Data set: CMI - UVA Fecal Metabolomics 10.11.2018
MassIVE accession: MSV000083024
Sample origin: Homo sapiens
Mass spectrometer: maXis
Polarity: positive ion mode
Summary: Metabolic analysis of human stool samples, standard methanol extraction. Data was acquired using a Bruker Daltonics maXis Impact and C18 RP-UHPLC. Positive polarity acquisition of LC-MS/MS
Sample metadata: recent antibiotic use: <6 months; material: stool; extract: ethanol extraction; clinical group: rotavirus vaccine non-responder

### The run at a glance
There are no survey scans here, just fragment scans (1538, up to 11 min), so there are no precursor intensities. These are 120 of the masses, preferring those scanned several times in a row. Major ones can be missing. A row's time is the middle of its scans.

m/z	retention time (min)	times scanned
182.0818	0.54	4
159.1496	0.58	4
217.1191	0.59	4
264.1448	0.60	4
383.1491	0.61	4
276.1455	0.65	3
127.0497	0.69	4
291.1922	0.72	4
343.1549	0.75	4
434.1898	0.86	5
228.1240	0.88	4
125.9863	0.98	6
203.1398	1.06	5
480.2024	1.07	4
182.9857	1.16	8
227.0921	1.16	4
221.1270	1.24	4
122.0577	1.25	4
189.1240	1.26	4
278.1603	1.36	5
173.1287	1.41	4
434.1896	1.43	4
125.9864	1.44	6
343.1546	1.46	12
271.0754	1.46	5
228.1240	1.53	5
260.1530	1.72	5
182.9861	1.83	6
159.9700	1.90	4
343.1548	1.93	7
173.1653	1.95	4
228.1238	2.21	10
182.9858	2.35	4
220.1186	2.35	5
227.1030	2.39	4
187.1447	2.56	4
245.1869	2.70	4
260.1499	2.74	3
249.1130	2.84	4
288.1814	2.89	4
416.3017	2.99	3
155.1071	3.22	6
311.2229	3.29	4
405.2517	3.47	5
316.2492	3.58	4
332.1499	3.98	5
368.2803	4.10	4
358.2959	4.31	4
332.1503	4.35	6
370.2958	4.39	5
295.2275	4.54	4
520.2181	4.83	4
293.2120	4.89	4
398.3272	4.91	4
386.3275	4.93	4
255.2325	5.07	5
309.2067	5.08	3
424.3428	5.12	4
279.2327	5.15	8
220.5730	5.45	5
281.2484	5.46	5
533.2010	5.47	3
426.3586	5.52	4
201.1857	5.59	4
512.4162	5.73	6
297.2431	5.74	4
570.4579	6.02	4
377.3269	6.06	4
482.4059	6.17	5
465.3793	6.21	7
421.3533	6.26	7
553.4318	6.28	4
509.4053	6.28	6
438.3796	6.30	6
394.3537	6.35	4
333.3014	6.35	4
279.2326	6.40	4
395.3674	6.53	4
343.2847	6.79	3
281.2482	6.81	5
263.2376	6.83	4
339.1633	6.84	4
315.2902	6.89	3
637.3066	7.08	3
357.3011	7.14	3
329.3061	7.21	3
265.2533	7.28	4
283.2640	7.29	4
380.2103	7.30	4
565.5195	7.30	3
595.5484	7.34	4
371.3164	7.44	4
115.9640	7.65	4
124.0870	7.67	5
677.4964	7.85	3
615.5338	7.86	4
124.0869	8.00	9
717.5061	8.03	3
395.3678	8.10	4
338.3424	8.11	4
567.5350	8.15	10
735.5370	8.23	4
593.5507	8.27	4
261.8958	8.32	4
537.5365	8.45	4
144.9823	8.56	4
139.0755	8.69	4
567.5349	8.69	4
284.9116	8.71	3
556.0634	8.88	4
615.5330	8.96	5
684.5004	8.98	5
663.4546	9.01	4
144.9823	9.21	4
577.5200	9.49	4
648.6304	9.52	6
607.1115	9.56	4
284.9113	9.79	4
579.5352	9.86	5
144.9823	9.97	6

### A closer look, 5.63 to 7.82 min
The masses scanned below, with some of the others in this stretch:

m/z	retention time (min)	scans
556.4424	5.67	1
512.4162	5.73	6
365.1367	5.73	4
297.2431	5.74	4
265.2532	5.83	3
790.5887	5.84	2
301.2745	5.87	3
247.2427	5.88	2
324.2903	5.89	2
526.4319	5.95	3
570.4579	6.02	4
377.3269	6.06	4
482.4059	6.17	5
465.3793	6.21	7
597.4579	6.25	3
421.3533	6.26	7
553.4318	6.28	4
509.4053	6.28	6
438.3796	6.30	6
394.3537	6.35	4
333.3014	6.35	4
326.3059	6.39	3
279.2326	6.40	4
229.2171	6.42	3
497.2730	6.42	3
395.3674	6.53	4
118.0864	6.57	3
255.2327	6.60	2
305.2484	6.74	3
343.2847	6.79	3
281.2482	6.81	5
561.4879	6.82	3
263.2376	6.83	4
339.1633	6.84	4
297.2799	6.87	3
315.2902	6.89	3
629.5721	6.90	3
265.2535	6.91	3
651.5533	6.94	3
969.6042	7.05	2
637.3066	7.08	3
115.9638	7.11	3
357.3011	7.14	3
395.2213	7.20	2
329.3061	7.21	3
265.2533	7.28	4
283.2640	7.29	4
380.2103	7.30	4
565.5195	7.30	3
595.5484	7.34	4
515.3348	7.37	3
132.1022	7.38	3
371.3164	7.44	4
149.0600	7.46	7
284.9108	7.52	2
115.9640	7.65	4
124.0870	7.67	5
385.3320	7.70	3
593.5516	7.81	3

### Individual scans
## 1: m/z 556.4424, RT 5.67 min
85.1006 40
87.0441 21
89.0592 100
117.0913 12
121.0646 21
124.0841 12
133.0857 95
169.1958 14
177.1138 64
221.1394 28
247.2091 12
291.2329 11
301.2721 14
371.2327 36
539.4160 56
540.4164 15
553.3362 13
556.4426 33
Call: Tentatively Octaethylene glycol monododecyl ether, CCCCCCCCCCCCOCCOCCOCCOCCOCCOCCOCCOCCO or a related isomer (C28H58O9, [M+NH4]+). Class: Organooxygen compounds.
Assigned peaks: 85.1006 C6H13+; 87.0441 C4H7O2+; 89.0592 C4H9O2+; 117.0913 C6H13O2+; 121.0646 C8H9O+; 133.0857 C6H13O3+; 169.1958 C12H25+; 221.1394 C10H21O5+; 291.2329 C19H31O2+; 539.4160 C28H59O9+; 556.4426 C28H62NO9+ (precursor)

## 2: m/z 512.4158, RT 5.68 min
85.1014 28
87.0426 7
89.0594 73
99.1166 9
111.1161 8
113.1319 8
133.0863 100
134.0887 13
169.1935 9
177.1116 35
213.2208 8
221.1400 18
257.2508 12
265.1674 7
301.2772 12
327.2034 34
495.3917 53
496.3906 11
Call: Tentatively Dodecylheptaglycol, CCCCCCCCCCCCOCCOCCOCCOCCOCCOCCOCCO or a related isomer (C26H54O8, [M+NH4]+).
Assigned peaks: 85.1014 C6H13+; 89.0594 C4H9O2+; 99.1166 C7H15+; 111.1161 C8H15+; 113.1319 C8H17+; 133.0863 C6H13O3+; 177.1116 C8H17O4+; 213.2208 C14H29O+; 327.2034 C14H31O8+; 495.3917 C26H55O8+

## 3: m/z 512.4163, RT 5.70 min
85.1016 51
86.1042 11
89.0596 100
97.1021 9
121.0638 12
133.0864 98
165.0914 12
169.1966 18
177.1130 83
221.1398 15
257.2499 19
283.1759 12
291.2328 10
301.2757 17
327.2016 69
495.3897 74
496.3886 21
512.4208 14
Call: Tentatively Dodecylheptaglycol, CCCCCCCCCCCCOCCOCCOCCOCCOCCOCCOCCO or a related isomer (C26H54O8, [M+NH4]+). Class: Organooxygen compounds.
Assigned peaks: 85.1016 C6H13+; 89.0596 C4H9O2+; 97.1021 C7H13+; 133.0864 C6H13O3+; 165.0914 C10H13O2+; 177.1130 C8H17O4+; 283.1759 C12H27O7+; 327.2016 C14H31O8+; 495.3897 C26H55O8+; 512.4208 C26H58NO8+ (precursor)

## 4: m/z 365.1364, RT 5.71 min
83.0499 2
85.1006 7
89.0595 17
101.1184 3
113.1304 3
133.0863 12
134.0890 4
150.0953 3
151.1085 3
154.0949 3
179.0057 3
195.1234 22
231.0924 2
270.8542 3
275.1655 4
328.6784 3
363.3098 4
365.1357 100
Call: Ion formula probably C20H22NaO5+.

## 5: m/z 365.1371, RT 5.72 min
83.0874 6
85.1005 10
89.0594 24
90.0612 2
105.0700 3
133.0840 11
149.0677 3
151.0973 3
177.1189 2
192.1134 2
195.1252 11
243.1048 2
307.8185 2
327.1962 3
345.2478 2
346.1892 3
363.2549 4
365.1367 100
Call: Composition C20H22NaO5+; not identified further. Another ion of the same compound would help confirm this.

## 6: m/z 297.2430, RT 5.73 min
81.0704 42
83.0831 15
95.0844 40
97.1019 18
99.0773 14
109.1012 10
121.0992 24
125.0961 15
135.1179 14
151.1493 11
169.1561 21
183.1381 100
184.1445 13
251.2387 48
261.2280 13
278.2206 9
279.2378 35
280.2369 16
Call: Composition C18H33O3+; not identified further. A better scan would help confirm this.

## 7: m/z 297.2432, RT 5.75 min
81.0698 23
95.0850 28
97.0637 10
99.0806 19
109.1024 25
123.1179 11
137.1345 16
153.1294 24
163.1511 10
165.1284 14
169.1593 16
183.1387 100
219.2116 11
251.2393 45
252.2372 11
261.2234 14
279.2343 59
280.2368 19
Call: Likely formula C18H32O3 ([M+H]+, ion C18H33O3+).

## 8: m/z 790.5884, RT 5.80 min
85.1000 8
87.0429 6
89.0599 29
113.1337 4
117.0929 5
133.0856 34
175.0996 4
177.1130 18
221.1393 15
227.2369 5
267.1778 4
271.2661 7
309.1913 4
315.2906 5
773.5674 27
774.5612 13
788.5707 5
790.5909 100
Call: Composition C39H84NO14+; not identified further. Class: Organooxygen compounds.
Assigned peaks: 89.0599 C4H9O2+; 133.0856 C6H13O3+; 175.0996 C11H13NO+•; 177.1130 C8H17O4+; 221.1393 C10H21O5+; 227.2369 C15H31O+; 309.1913 C14H29O7+; 315.2906 C19H39O3+; 774.5612 C38H80NO14+; 790.5909 C39H84NO14+ (precursor)

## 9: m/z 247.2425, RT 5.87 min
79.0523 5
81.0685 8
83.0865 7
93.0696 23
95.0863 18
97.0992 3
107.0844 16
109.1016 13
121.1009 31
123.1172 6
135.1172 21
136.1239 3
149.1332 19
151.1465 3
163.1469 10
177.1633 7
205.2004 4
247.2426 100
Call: Composition C18H31+; not identified further.
Assigned peaks: 83.0865 C6H11+; 93.0696 C7H9+; 95.0863 C7H11+; 109.1016 C8H13+; 121.1009 C9H13+; 123.1172 C9H15+; 135.1172 C10H15+; 149.1332 C11H17+; 177.1633 C13H21+; 247.2426 C18H31+ (precursor)

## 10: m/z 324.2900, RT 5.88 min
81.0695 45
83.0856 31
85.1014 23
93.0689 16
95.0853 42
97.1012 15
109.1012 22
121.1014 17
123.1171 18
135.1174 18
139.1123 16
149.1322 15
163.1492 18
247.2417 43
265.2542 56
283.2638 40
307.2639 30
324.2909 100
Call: Composition C20H38NO2+; not identified further.
Assigned peaks: 81.0695 C6H9+; 83.0856 C6H11+; 85.1014 C6H13+; 95.0853 C7H11+; 97.1012 C7H13+; 109.1012 C8H13+; 121.1014 C9H13+; 123.1171 C9H15+; 135.1174 C10H15+; 139.1123 C9H15O+; 149.1322 C11H17+; 163.1492 C12H19+; 247.2417 C18H31+; 265.2542 C18H33O+; 283.2638 C18H35O2+; 307.2639 C20H35O2+; 324.2909 C20H38NO2+ (precursor)

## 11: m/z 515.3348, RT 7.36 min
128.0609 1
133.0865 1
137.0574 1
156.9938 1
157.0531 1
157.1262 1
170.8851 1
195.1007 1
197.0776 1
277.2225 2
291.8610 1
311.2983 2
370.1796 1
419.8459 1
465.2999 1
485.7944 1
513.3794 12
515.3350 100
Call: Composition C29H48NaO6+; not identified further. Another ion of the same compound would help confirm this.

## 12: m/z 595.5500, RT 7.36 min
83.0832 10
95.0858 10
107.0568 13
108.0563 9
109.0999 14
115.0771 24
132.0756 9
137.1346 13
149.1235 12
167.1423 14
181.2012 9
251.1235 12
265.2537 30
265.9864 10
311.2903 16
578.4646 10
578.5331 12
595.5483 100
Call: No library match. No formula scored well. Low-mass fragments fit 95.0858 C7H11+.

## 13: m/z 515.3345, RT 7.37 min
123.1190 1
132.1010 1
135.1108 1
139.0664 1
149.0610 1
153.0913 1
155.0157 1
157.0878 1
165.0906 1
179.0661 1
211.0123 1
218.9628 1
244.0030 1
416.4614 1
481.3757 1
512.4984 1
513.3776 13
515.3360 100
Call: Composition C29H48NaO6+; not identified further. Another ion of the same compound would help confirm this.

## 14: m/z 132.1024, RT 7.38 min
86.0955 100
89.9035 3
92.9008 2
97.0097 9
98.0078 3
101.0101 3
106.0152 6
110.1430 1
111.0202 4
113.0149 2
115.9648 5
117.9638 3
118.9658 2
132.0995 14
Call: Composition C6H14NO2+; not identified further. A better scan would help confirm this.

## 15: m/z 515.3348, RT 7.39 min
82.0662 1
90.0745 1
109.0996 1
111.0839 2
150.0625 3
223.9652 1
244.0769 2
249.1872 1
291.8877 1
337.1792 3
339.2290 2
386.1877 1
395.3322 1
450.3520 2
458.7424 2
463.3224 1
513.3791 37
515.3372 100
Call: Composition C29H48NaO6+; not identified further. Another ion of the same compound would help confirm this.

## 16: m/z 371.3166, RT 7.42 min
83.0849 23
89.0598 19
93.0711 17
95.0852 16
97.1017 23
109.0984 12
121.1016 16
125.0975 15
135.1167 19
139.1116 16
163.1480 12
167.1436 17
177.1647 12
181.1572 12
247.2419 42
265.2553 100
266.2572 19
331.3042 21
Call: Ion formula probably C22H43O4+.

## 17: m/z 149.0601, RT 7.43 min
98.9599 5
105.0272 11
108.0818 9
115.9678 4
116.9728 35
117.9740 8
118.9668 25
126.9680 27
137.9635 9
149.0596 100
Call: Likely formula C9H8O2 ([M+H]+, ion C9H9O2+).

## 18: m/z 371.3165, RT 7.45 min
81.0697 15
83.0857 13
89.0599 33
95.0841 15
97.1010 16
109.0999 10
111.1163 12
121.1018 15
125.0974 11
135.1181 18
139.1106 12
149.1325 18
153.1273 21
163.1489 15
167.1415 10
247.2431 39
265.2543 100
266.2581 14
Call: Likely formula C22H42O4 ([M+H]+, ion C22H43O4+).

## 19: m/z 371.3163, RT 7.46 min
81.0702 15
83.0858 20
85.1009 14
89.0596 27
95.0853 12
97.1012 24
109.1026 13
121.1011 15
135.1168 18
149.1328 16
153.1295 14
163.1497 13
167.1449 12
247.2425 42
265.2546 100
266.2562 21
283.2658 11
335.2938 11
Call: Likely formula C22H42O4 ([M+H]+, ion C22H43O4+).

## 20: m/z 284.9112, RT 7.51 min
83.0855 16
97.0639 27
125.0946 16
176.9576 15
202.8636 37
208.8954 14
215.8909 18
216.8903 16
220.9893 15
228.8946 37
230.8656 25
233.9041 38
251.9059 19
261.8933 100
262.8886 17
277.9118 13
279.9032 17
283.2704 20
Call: Reads as inorganic or metal-containing ion.

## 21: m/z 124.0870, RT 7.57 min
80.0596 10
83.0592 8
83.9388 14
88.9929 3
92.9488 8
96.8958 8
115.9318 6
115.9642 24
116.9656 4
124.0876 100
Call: Ion formula probably C6H10N3+. A better scan would help confirm this.

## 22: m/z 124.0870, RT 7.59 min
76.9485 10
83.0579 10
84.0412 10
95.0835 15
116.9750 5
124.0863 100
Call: Ion formula probably C6H10N3+.

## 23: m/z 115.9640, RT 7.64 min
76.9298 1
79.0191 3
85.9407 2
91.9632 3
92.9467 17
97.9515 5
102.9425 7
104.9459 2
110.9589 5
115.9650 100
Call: Reads as inorganic or metal-containing ion.

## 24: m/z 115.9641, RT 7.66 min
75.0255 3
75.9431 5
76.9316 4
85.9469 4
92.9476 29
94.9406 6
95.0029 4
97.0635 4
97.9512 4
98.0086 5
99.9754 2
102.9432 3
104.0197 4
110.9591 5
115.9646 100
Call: Reads as inorganic or metal-containing ion.

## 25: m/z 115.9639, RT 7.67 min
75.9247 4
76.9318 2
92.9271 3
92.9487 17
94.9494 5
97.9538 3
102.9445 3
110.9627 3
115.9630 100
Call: Reads as inorganic or metal-containing ion.

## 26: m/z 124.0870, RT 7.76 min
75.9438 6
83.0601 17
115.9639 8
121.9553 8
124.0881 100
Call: Ion formula probably C6H10N3+.

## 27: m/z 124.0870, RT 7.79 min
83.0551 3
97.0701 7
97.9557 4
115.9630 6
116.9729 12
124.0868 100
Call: Ion formula probably C6H10N3+.

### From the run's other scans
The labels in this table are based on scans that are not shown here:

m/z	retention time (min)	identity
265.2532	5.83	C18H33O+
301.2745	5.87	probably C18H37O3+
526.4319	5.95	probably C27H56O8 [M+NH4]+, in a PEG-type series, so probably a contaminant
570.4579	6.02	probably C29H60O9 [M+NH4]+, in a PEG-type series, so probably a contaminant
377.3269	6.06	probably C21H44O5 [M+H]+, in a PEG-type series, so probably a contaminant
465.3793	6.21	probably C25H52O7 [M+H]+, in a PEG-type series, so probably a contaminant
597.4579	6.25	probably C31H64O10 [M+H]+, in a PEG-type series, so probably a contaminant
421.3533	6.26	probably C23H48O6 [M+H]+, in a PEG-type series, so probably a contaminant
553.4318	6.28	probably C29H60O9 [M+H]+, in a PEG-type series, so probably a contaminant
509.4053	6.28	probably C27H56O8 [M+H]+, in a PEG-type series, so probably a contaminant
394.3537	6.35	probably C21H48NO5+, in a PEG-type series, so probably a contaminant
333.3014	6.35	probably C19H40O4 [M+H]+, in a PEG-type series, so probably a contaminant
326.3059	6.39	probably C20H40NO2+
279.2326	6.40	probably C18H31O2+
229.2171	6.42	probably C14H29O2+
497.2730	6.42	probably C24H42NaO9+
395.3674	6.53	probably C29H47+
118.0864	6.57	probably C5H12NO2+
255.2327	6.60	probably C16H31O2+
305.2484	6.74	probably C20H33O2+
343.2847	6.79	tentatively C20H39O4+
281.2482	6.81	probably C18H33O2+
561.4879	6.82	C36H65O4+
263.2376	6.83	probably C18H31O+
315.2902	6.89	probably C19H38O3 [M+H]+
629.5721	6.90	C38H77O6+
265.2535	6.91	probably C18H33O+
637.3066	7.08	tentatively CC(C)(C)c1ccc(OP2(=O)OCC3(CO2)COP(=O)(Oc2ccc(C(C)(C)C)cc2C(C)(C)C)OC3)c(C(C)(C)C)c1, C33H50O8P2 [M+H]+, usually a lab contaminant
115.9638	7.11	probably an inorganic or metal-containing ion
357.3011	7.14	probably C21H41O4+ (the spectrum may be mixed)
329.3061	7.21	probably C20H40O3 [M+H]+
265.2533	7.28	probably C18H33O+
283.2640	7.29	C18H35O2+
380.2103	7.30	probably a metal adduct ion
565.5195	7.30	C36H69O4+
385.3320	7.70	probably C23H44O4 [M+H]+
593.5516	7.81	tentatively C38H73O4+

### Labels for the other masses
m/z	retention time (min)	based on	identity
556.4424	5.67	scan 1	tentatively Octaethylene glycol monododecyl ether or an isomer, C28H58O9 [M+NH4]+, usually a lab contaminant
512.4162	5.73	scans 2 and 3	tentatively Dodecylheptaglycol or an isomer, C26H54O8 [M+NH4]+, usually a lab contaminant
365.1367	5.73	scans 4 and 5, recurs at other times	tentatively C20H22NaO5+ (perhaps background, or a peak's tail)
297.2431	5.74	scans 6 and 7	probably C18H32O3 [M+H]+
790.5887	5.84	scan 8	C39H84NO14+
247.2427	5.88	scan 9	C18H31+
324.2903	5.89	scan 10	C20H38NO2+
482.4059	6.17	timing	probably [M+NH4]+ of the molecule that gives 465.3793 (C25H52O7), in a PEG-type series, so probably a contaminant
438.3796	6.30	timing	probably [M+NH4]+ of the molecule that gives 421.3533 (C23H48O6), in a PEG-type series, so probably a contaminant
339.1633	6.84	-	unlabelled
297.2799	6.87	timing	probably [M+H-H2O]+ of the molecule that gives 315.2902 (C19H38O3)
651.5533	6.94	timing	probably [2M+Na]+ of the molecule that gives 315.2902 (C19H38O3)
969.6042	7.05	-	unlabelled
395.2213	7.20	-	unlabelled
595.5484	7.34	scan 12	unlabelled
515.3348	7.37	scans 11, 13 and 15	probably C29H48NaO6+
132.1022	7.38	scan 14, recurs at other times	probably C6H14NO2+ (perhaps background, or a peak's tail)
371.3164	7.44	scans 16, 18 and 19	probably C22H42O4 [M+H]+
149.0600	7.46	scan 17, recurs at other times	probably C9H8O2 [M+H]+ (perhaps background, or a peak's tail)
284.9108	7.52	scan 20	probably an inorganic or metal-containing ion
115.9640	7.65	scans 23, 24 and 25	probably an inorganic or metal-containing ion
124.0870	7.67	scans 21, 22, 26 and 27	tentatively C6H10N3+

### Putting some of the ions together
- At 6.21 min, 2 masses probably come from one molecule, C25H52O7, in a PEG-type series, so probably a contaminant: 465.3793 [M+H]+ and 482.4059 [M+NH4]+.
- At 6.26 min, 2 masses probably come from one molecule, C23H48O6, in a PEG-type series, so probably a contaminant: 421.3533 [M+H]+ and 438.3796 [M+NH4]+.
- At 6.89 min, 3 masses probably come from one molecule, C19H38O3: 315.2902 [M+H]+, 297.2799 [M+H-H2O]+ and 651.5533 [2M+Na]+.